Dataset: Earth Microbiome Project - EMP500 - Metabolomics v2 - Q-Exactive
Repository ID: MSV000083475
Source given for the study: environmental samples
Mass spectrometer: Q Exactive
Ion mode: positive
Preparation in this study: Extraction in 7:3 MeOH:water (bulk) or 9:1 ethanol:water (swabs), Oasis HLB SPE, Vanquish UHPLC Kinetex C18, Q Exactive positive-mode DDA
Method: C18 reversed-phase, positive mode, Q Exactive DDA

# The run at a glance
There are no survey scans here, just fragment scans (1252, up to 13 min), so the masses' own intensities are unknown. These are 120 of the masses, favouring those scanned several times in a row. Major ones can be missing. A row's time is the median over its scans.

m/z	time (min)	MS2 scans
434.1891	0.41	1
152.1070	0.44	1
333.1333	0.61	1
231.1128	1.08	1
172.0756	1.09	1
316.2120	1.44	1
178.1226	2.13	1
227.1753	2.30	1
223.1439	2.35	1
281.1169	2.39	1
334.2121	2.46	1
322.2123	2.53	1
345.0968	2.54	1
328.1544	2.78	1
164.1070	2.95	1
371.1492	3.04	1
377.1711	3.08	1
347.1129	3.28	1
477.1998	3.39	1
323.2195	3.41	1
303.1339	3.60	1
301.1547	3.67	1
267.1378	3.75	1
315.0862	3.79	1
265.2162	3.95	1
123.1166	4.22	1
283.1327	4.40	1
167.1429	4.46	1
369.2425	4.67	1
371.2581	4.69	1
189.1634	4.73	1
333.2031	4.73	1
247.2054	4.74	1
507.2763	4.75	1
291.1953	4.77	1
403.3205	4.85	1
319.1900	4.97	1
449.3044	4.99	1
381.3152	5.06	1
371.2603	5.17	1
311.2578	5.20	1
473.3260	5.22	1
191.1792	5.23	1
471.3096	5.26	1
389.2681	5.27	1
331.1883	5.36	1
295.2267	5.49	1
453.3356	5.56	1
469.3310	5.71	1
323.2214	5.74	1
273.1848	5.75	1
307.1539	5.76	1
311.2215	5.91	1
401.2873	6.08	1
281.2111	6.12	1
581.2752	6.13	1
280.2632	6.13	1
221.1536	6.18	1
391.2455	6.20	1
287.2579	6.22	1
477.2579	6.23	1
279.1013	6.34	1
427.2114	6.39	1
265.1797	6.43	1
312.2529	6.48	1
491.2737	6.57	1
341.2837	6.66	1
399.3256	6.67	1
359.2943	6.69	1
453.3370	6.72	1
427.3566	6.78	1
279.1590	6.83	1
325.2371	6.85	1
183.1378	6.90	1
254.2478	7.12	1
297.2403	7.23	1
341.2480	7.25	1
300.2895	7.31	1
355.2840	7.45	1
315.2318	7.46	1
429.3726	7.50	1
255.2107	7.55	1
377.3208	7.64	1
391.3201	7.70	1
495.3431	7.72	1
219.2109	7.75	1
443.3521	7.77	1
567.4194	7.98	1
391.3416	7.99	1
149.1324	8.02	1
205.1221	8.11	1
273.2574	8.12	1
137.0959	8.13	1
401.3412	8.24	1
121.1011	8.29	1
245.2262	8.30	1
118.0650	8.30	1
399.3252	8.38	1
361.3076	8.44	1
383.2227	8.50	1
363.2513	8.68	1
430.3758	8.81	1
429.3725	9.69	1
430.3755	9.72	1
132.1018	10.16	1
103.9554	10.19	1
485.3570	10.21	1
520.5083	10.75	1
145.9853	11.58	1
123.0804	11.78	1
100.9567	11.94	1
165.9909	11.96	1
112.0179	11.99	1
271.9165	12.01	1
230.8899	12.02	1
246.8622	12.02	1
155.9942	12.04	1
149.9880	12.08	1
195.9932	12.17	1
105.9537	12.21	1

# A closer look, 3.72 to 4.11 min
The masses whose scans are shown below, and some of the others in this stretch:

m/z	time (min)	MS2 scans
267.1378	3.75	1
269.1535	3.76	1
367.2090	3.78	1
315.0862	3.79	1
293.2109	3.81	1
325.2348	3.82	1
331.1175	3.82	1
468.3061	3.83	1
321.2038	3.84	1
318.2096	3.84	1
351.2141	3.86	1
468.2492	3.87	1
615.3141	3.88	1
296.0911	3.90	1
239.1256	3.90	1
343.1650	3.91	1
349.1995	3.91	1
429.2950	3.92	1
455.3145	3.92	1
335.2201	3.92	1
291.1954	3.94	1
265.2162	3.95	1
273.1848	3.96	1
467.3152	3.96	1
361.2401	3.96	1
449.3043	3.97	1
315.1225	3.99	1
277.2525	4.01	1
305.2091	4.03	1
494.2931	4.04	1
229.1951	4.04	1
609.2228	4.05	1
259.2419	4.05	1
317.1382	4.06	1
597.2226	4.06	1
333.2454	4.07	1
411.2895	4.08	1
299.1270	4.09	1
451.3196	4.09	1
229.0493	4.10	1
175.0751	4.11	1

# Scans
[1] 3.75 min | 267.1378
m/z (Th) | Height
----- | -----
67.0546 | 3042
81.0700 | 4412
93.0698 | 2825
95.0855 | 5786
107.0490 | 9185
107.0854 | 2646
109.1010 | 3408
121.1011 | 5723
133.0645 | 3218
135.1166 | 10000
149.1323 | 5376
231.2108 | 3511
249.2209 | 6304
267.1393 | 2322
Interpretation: Composition C18H19O2+; not identified further.
Fragment ions: 267.1393 precursor | 133.0645 C9H9O+ | 109.1010 C8H13+ | 107.0854 C8H11+ | 107.0490 C7H7O+ | 95.0855 C7H11+ | 93.0698 C7H9+ | 81.0700 C6H9+ | 67.0546 C5H7+

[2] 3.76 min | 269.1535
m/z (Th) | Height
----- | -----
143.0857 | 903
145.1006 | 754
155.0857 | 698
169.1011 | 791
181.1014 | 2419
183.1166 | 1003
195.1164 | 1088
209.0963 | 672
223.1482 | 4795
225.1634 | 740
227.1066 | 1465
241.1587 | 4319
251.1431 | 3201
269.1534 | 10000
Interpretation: Composition C18H21O2+; not identified further.
Fragment ions: 269.1534 precursor | 251.1431 C18H19O+ | 241.1587 C17H21O+ | 227.1066 C15H15O2+ | 225.1634 C17H21+ | 223.1482 C17H19+ | 209.0963 C15H13O+ | 195.1164 C15H15+ | 183.1166 C14H15+ | 181.1014 C14H13+ | 169.1011 C13H13+ | 155.0857 C12H11+ | 143.0857 C11H11+

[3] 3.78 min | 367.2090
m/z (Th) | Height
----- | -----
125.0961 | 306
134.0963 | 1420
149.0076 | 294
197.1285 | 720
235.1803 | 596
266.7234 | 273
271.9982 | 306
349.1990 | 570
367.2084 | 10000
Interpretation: Tentative composition C18H32NaO6+. Another ion of the same compound would help confirm this.

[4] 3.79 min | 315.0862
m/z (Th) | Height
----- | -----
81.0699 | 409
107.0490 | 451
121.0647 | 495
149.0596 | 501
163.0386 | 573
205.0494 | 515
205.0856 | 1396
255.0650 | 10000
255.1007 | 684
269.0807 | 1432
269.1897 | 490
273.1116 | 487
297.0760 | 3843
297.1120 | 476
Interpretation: Composition C17H15O6+; not identified further.
Fragment ions: 297.0760 C17H13O5+ | 269.0807 C16H13O4+ | 255.0650 C15H11O4+ | 205.0494 C11H9O4+ | 163.0386 C9H7O3+ | 149.0596 C9H9O2+ | 121.0647 C8H9O+ | 107.0490 C7H7O+ | 81.0699 C6H9+

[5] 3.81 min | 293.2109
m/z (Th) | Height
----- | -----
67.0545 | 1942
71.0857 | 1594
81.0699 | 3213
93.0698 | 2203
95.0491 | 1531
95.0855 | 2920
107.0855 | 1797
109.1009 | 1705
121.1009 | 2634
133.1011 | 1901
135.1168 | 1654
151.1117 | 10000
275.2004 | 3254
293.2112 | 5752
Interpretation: Composition C18H29O3+; not identified further. Likely class: Fatty Acyls.
Fragment ions: 293.2112 precursor | 275.2004 C18H27O2+ | 151.1117 C10H15O+ | 109.1009 C8H13+ | 107.0855 C8H11+ | 95.0855 C7H11+ | 95.0491 C6H7O+ | 93.0698 C7H9+ | 81.0699 C6H9+ | 71.0857 C5H11+ | 67.0545 C5H7+

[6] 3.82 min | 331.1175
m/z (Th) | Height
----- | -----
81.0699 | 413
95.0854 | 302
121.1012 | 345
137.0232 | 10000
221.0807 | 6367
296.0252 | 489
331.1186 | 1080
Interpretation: C18H19O6+; most likely C18H18O6 as [M+H]+. No structure assigned.
Structure candidates for C18H18O6 [M+H]+, most likely first: 0.26 1,6-bis(2,4-dihydroxyphenyl)hexane-1,6-dione, O=C(CCCCC(=O)c1ccc(O)cc1O)c1ccc(O)cc1O | 0.08 1,6-bis(3,5-dihydroxyphenyl)hexane-1,6-dione, O=C(CCCCC(=O)c1cc(O)cc(O)c1)c1cc(O)cc(O)c1 | 0.06 1,6-bis(3,4-dihydroxyphenyl)hexane-1,6-dione, O=C(CCCCC(=O)c1ccc(O)c(O)c1)c1ccc(O)c(O)c1 | 0.06 1,6-bis(2,5-dihydroxyphenyl)hexane-1,6-dione, O=C(CCCCC(=O)c1cc(O)ccc1O)c1cc(O)ccc1O | 0.54 not listed
Fragment ions: 331.1186 precursor | 221.0807 C12H13O4+ | 137.0232 C7H5O3+ | 81.0699 C6H9+

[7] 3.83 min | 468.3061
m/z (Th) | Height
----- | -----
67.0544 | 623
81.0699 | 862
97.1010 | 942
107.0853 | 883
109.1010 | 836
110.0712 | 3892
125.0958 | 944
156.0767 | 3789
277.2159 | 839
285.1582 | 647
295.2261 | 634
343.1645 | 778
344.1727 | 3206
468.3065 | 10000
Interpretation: Tentative composition C24H42N3O6+.
Fragment ions: 468.3065 precursor | 295.2261 C18H31O3+ | 277.2159 C18H29O2+ | 156.0767 C6H10N3O2+ | 125.0958 C8H13O+ | 110.0712 C5H8N3+ | 109.1010 C8H13+ | 107.0853 C8H11+ | 97.1010 C7H13+ | 81.0699 C6H9+ | 67.0544 C5H7+

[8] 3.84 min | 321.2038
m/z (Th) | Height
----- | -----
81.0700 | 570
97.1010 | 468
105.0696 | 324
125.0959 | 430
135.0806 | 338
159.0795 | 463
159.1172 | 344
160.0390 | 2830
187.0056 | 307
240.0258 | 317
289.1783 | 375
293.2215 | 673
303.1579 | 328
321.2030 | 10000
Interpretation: Composition C17H30NaO4+; not identified further. Another ion of the same compound would help confirm this.

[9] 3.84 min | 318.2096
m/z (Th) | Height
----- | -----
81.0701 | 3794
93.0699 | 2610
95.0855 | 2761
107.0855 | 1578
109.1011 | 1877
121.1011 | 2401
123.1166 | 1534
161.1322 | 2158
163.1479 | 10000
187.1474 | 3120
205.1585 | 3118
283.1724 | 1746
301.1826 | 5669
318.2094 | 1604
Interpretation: C16H32NO3S+; most likely C16H28O3S as [M+NH4]+. No structure assigned.
Fragment ions: 318.2094 precursor | 301.1826 C16H29O3S+ | 283.1724 C16H27O2S+ | 205.1585 C14H21O+ | 187.1474 C14H19+ | 163.1479 C12H19+ | 161.1322 C12H17+ | 123.1166 C9H15+ | 109.1011 C8H13+ | 107.0855 C8H11+ | 95.0855 C7H11+ | 93.0699 C7H9+ | 81.0701 C6H9+

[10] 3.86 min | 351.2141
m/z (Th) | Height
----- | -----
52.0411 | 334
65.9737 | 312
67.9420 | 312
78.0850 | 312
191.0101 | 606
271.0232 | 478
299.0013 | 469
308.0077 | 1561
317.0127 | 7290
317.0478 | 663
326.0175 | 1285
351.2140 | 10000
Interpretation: Tentative composition C18H32NaO5+. Another ion of the same compound would help confirm this.

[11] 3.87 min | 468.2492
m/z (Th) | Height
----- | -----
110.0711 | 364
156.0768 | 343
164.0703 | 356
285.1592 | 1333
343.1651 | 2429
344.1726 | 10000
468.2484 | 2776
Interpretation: Tentative formulas, best first: C26H34N3O5+, score 0.75. The first would be C26H33N3O5 as [M+H]+. Assuming C26H34N3O5+: fragment formulas: 343.1651 C19H23N2O4+, 285.1592 C17H21N2O2+.

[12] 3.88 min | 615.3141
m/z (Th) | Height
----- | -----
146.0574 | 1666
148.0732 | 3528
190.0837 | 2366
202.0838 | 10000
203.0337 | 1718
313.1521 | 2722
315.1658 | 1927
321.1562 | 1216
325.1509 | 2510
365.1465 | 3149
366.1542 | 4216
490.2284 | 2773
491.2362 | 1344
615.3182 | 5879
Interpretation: [M+Na]+ of C33H44N4O6; best candidate, uncertain: Urobilinogen, CCC1=C(C)C(Cc2[nH]c(Cc3[nH]c(CC4NC(=O)C(C)=C4CC)c(C)c3CCC(=O)O)c(CCC(=O)O)c2C)NC1=O. Likely class: Tetrapyrroles and derivatives.
Structure candidates for C33H44N4O6 [M+Na]+, most likely first: 0.62 Urobilinogen, CCC1=C(C)C(Cc2[nH]c(Cc3[nH]c(CC4NC(=O)C(C)=C4CC)c(C)c3CCC(=O)O)c(CCC(=O)O)c2C)NC1=O | 0.04 CCC1=C(C)C(Cc2[nH]c(Cc3[nH]c(CC4NC(=O)C(CC)=C4C)c(C)c3CCC(=O)O)c(CCC(=O)O)c2C)NC1=O | 0.34 not listed
Fragment ions: 615.3182 precursor | 325.1509 C14H21N4O5+ | 315.1658 C13H23N4O5+ | 313.1521 C16H22N2NaO3+ | 202.0838 C10H13NNaO2+ | 190.0837 C9H13NNaO2+ | 148.0732 C7H11NNaO+ | 146.0574 C7H9NNaO+

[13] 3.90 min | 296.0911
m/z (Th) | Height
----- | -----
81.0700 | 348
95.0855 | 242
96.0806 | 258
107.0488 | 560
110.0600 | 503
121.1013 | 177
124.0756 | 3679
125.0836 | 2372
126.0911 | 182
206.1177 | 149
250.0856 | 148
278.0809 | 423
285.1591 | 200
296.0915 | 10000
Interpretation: Composition C17H14NO4+; not identified further.

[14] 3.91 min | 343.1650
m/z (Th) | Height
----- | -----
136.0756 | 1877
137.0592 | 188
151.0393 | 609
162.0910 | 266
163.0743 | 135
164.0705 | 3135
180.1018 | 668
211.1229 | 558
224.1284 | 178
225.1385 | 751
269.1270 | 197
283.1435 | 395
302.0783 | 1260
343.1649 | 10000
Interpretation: Mass differences fit C2H4O2 to 283.1435, C5H8O4 to 211.1229. By mass alone: 136.0756 C8H10NO+. Commonly read as 136.0756 (tyrosine immonium), though other structures fit.

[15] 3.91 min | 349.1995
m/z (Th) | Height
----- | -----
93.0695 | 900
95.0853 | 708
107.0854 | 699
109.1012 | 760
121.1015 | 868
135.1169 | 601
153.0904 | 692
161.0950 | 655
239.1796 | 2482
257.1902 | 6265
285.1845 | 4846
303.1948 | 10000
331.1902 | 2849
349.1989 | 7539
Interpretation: C20H29O5+; most likely C20H28O5 as [M+H]+. No structure assigned.
Structure candidates for C20H28O5 [M+H]+, most likely first: 0.14 Gibberellin A53, C=C1CC23CC1(O)CCC2C1(C)CCCC(C)(C(=O)O)C1C3C(=O)O | 0.09 C=C1C(=O)OC23CCC4C(C)(C(=O)O)CCCC4(C)C2CCC1(O)C3 | 0.77 not listed
Fragment ions: 349.1989 precursor | 331.1902 C20H27O4+ | 303.1948 C19H27O3+ | 285.1845 C19H25O2+ | 257.1902 C18H25O+ | 239.1796 C18H23+ | 153.0904 C9H13O2+ | 109.1012 C8H13+ | 107.0854 C8H11+ | 95.0853 C7H11+ | 93.0695 C7H9+

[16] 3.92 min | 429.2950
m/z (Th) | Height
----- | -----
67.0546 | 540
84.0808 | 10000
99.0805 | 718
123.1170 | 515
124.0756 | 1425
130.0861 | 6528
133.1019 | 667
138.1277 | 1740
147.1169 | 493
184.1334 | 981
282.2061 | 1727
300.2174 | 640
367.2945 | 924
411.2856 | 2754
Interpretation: Formula C22H40N2O6 ([M+H]+), rings plus double bonds: 4. No structure assigned.
Fragment ions: 411.2856 C22H39N2O5+ | 367.2945 C21H39N2O3+ | 300.2174 C16H30NO4+ | 282.2061 C16H28NO3+ | 184.1334 C10H18NO2+ | 138.1277 C9H16N+ | 130.0861 C6H12NO2+ | 124.0756 C7H10NO+ | 123.1170 C9H15+ | 99.0805 C6H11O+ | 84.0808 C5H10N+ | 67.0546 C5H7+

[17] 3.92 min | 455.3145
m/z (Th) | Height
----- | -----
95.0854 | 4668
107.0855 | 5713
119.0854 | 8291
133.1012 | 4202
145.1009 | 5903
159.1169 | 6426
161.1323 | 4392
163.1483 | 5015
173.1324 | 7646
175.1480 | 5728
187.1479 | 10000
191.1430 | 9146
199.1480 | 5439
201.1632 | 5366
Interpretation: Level 3: related to the [M+H-H2O]+ ion of Asiatic Acid, CC1CCC2(C(=O)O)CCC3(C)C(=CCC4C5(C)CC(O)C(O)C(C)(CO)C5CCC43C)C2C1C, with -CH4 (-16.0313 Da). Ion formula C29H43O4+. The formula is firmer than the structure.
Fragment ions: 201.1632 C15H21+ | 199.1480 C15H19+ | 191.1430 C13H19O+ | 187.1479 C14H19+ | 175.1480 C13H19+ | 173.1324 C13H17+ | 163.1483 C12H19+ | 161.1323 C12H17+ | 159.1169 C12H15+ | 119.0854 C9H11+ | 107.0855 C8H11+ | 95.0854 C7H11+

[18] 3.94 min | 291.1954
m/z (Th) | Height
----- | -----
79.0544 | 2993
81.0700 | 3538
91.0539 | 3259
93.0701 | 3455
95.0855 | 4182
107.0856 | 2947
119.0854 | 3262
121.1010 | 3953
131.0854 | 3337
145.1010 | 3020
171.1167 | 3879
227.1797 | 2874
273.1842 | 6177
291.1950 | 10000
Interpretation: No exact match. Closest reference: FA 18:2;O3 ([M+H-2H2O]+ 293.2111), shifted by -2.0157 (-H2). That gives C18H27O3+. The formula is firmer than the structure.
Fragment ions: 291.1950 precursor | 273.1842 C18H25O2+ | 227.1797 C17H23+ | 171.1167 C13H15+ | 131.0854 C10H11+ | 119.0854 C9H11+ | 107.0856 C8H11+ | 95.0855 C7H11+ | 93.0701 C7H9+ | 91.0539 C7H7+ | 81.0700 C6H9+ | 79.0544 C6H7+

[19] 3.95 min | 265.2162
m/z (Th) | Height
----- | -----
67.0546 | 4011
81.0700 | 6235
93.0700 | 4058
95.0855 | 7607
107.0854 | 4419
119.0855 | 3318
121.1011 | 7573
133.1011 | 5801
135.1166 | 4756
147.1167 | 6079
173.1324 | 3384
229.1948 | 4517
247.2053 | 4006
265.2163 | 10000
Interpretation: Composition C17H29O2+; not identified further.
Fragment ions: 265.2163 precursor | 247.2053 C17H27O+ | 229.1948 C17H25+ | 119.0855 C9H11+ | 107.0854 C8H11+ | 95.0855 C7H11+ | 93.0700 C7H9+ | 81.0700 C6H9+ | 67.0546 C5H7+

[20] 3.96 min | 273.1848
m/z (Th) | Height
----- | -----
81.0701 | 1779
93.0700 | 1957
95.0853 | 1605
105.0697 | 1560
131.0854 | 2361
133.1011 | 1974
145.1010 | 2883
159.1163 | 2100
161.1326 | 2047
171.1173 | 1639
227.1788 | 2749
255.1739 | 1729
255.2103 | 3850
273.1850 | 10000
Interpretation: Composition C18H25O2+; not identified further.
Fragment ions: 273.1850 precursor | 255.1739 C18H23O+ | 227.1788 C17H23+ | 171.1173 C13H15+ | 161.1326 C12H17+ | 159.1163 C12H15+ | 131.0854 C10H11+ | 105.0697 C8H9+ | 95.0853 C7H11+ | 93.0700 C7H9+ | 81.0701 C6H9+

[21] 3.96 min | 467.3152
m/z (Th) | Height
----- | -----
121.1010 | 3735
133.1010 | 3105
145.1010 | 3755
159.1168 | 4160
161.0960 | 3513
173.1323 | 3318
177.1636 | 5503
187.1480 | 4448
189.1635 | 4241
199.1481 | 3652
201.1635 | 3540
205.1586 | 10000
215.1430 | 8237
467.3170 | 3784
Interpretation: Composition C30H43O4+; not identified further.
Fragment ions: 467.3170 precursor | 215.1430 C15H19O+ | 205.1586 C14H21O+ | 201.1635 C15H21+ | 199.1481 C15H19+ | 189.1635 C14H21+ | 187.1480 C14H19+ | 177.1636 C13H21+ | 173.1323 C13H17+ | 161.0960 C11H13O+ | 159.1168 C12H15+

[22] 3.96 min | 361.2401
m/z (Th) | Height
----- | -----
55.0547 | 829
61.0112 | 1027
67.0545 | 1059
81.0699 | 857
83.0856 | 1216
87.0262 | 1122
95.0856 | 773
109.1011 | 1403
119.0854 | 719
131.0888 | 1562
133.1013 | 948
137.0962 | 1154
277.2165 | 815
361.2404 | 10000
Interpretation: By mass alone: 137.0962 C9H13O+, 119.0854 C9H11+, 109.1011 C8H13+, 95.0856 C7H11+, 83.0856 C6H11+, 81.0699 C6H9+, 67.0545 C5H7+, 55.0547 C4H7+. Tentative formulas, best first: C19H37O4S+, score 0.27.

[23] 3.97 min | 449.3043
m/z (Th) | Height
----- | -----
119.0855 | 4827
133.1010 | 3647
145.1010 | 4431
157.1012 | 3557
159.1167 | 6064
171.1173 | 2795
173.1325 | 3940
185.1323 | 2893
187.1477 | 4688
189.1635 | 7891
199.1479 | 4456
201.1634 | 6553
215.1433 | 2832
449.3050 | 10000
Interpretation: Level 3: related to the [M+H-H2O]+ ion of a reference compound, C=C(C)C1CCC2(C(=O)O)CCC3(C)C(CCC4C5(C)CCC(=O)C(C)(C)C5C(O)CC43C)C12, with -H4 (-4.0313 Da). That gives C30H41O3+. The scaffold is a hypothesis.
Fragment ions: 449.3050 precursor | 215.1433 C15H19O+ | 201.1634 C15H21+ | 199.1479 C15H19+ | 189.1635 C14H21+ | 187.1477 C14H19+ | 185.1323 C14H17+ | 173.1325 C13H17+ | 171.1173 C13H15+ | 159.1167 C12H15+ | 157.1012 C12H13+ | 119.0855 C9H11+

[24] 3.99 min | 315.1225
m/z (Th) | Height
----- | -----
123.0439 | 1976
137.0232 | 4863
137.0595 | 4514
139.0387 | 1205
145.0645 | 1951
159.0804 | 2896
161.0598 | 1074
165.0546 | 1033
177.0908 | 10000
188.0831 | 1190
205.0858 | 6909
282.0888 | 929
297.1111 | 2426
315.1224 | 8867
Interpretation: C18H19O5+; most likely C18H18O5 as [M+H]+. No structure assigned.
Structure candidates for C18H18O5 [M+H]+, most likely first: 0.33 CC1=C(C)C(c2ccc(O)c(O)c2)OC1c1ccc(O)c(O)c1 | 0.67 not listed
Fragment ions: 315.1224 precursor | 297.1111 C18H17O4+ | 205.0858 C12H13O3+ | 188.0831 C12H12O2+• | 177.0908 C11H13O2+ | 165.0546 C9H9O3+ | 161.0598 C10H9O2+ | 159.0804 C11H11O+ | 145.0645 C10H9O+ | 139.0387 C7H7O3+ | 137.0595 C8H9O2+ | 137.0232 C7H5O3+ | 123.0439 C7H7O2+

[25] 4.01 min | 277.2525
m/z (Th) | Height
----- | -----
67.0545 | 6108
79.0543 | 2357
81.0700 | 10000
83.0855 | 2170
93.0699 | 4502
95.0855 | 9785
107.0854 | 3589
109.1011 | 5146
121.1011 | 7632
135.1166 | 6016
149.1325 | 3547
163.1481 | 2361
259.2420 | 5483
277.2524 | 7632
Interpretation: Composition C19H33O+; not identified further.
Fragment ions: 277.2524 precursor | 259.2420 C19H31+ | 163.1481 C12H19+ | 149.1325 C11H17+ | 109.1011 C8H13+ | 107.0854 C8H11+ | 95.0855 C7H11+ | 93.0699 C7H9+ | 83.0855 C6H11+ | 81.0700 C6H9+ | 79.0543 C6H7+ | 67.0545 C5H7+

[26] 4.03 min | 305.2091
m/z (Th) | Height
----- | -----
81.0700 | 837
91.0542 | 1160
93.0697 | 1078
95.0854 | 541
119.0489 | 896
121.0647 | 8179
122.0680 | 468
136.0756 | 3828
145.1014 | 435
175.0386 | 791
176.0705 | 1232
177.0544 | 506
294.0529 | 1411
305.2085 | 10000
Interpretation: By mass alone: 121.0647 C8H9O+, 95.0854 C7H11+, 93.0697 C7H9+, 91.0542 C7H7+, 81.0700 C6H9+.

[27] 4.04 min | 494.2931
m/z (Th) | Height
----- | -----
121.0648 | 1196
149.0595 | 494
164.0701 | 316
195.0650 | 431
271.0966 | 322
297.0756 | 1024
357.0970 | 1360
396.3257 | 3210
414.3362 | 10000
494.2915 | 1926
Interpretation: Tentative composition C27H44NO5S+.
Fragment ions: 494.2915 precursor | 414.3362 C27H44NO2+ | 396.3257 C27H42NO+ | 195.0650 C10H11O4+ | 149.0595 C9H9O2+ | 121.0648 C8H9O+

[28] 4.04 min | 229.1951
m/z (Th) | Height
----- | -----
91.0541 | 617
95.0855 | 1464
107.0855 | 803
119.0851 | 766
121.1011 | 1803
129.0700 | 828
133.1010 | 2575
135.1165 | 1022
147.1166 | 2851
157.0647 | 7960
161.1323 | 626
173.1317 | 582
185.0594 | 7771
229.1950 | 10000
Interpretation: Composition C17H25+; not identified further. A better scan would help confirm this.

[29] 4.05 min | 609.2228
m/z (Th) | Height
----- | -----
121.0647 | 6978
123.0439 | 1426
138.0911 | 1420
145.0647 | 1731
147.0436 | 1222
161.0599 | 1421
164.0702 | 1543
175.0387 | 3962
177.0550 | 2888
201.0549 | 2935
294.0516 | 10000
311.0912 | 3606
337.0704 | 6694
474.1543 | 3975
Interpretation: Tentative composition C35H33N2O8+.
Fragment ions: 474.1543 C27H24NO7+ | 337.0704 C19H13O6+ | 311.0912 C18H15O5+ | 294.0516 C17H10O5+• | 201.0549 C12H9O3+ | 177.0550 C10H9O3+ | 175.0387 C10H7O3+ | 164.0702 C9H10NO2+ | 161.0599 C10H9O2+ | 147.0436 C9H7O2+ | 145.0647 C10H9O+ | 138.0911 C8H12NO+ | 123.0439 C7H7O2+ | 121.0647 C8H9O+

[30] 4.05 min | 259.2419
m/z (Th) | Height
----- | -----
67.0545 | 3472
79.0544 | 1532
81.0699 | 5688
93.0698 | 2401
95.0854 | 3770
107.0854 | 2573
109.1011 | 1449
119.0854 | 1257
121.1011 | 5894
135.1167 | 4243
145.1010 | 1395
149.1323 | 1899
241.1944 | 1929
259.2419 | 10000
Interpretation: Composition C19H31+; not identified further.
Fragment ions: 259.2419 precursor | 149.1323 C11H17+ | 119.0854 C9H11+ | 109.1011 C8H13+ | 107.0854 C8H11+ | 95.0854 C7H11+ | 93.0698 C7H9+ | 81.0699 C6H9+ | 79.0544 C6H7+ | 67.0545 C5H7+

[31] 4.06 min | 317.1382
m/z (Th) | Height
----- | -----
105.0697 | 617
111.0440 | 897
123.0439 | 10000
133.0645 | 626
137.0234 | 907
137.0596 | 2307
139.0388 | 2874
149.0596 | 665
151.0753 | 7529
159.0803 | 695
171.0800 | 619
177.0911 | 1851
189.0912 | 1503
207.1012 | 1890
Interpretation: Composition C18H21O5+; not identified further.
Fragment ions: 207.1012 C12H15O3+ | 189.0912 C12H13O2+ | 177.0911 C11H13O2+ | 171.0800 C12H11O+ | 159.0803 C11H11O+ | 151.0753 C9H11O2+ | 149.0596 C9H9O2+ | 139.0388 C7H7O3+ | 137.0596 C8H9O2+ | 137.0234 C7H5O3+ | 133.0645 C9H9O+ | 123.0439 C7H7O2+ | 111.0440 C6H7O2+ | 105.0697 C8H9+

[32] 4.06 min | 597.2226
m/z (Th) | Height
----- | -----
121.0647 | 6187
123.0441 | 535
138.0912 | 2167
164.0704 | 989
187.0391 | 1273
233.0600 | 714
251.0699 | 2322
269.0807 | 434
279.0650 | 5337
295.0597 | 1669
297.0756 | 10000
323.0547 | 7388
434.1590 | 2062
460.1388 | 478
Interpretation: C34H33N2O8+; most likely C34H32N2O8 as [M+H]+. No structure assigned.
Structure candidates for C34H32N2O8 [M+H]+, most likely first: 0.49 O=C(C=Cc1cc(O)c2c(c1)C(C(=O)NCCc1ccc(O)cc1)C(c1ccc(O)c(O)c1)O2)NCCc1ccc(O)cc1 | 0.51 not listed
Fragment ions: 460.1388 C26H22NO7+ | 434.1590 C25H24NO6+ | 323.0547 C18H11O6+ | 297.0756 C17H13O5+ | 295.0597 C17H11O5+ | 279.0650 C17H11O4+ | 269.0807 C16H13O4+ | 251.0699 C16H11O3+ | 233.0600 C16H9O2+ | 187.0391 C11H7O3+ | 164.0704 C9H10NO2+ | 138.0912 C8H12NO+ | 123.0441 C7H7O2+ | 121.0647 C8H9O+

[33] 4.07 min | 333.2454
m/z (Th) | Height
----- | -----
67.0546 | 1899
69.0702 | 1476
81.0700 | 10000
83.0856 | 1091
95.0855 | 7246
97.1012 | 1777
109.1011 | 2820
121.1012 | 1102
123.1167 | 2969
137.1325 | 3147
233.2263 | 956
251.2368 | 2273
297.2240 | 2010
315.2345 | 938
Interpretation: Formula only (level 4): C18H36O3S, [M+H]+.
Fragment ions: 315.2345 C18H35O2S+ | 297.2240 C18H33OS+ | 251.2368 C17H31O+ | 233.2263 C17H29+ | 137.1325 C10H17+ | 123.1167 C9H15+ | 109.1011 C8H13+ | 97.1012 C7H13+ | 95.0855 C7H11+ | 83.0856 C6H11+ | 81.0700 C6H9+ | 69.0702 C5H9+ | 67.0546 C5H7+

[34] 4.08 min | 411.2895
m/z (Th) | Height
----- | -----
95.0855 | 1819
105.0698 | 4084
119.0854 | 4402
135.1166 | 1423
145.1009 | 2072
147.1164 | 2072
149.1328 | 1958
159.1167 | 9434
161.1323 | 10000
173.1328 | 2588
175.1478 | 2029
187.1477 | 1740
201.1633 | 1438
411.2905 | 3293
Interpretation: Tentative composition C27H39O3+.
Fragment ions: 411.2905 precursor | 201.1633 C15H21+ | 187.1477 C14H19+ | 175.1478 C13H19+ | 173.1328 C13H17+ | 161.1323 C12H17+ | 159.1167 C12H15+ | 149.1328 C11H17+ | 119.0854 C9H11+ | 105.0698 C8H9+ | 95.0855 C7H11+

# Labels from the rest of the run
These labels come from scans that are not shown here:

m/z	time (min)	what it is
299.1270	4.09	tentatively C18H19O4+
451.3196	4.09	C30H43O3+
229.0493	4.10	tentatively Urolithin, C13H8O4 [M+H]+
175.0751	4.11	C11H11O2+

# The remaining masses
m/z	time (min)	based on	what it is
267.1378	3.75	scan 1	C18H19O2+
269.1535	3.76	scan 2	C18H21O2+
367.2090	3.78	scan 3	tentatively C18H32NaO6+
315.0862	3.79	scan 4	C17H15O6+
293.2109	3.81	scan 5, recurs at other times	C18H29O3+ (perhaps background, or a peak's tail)
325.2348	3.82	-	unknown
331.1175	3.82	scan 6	probably C18H18O6 [M+H]+
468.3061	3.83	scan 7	tentatively C24H42N3O6+
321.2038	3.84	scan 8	probably C17H30NaO4+
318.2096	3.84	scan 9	probably C16H28O3S [M+NH4]+
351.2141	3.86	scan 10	tentatively C18H32NaO5+
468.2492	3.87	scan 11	unknown
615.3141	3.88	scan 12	tentatively Urobilinogen, C33H44N4O6 [M+Na]+
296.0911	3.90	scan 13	probably C17H14NO4+
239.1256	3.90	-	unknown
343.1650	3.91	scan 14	unknown
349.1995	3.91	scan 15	probably C20H28O5 [M+H]+
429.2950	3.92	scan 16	probably C22H40N2O6 [M+H]+
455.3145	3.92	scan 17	C29H43O4+
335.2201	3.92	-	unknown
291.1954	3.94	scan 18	C18H27O3+
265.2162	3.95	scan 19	C17H29O2+
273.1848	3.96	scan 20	C18H25O2+
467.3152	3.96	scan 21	C30H43O4+
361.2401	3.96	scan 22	unknown
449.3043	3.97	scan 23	C30H41O3+
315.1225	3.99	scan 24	probably C18H18O5 [M+H]+
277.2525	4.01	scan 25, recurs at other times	C19H33O+ (perhaps background, or a peak's tail)
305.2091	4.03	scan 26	unknown
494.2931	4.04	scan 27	tentatively C27H44NO5S+
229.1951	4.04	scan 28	probably C17H25+
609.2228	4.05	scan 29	tentatively C35H33N2O8+
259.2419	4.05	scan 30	C19H31+
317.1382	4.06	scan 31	C18H21O5+
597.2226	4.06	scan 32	probably C34H32N2O8 [M+H]+
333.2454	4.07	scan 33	probably C18H36O3S [M+H]+
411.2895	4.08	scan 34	tentatively C27H39O3+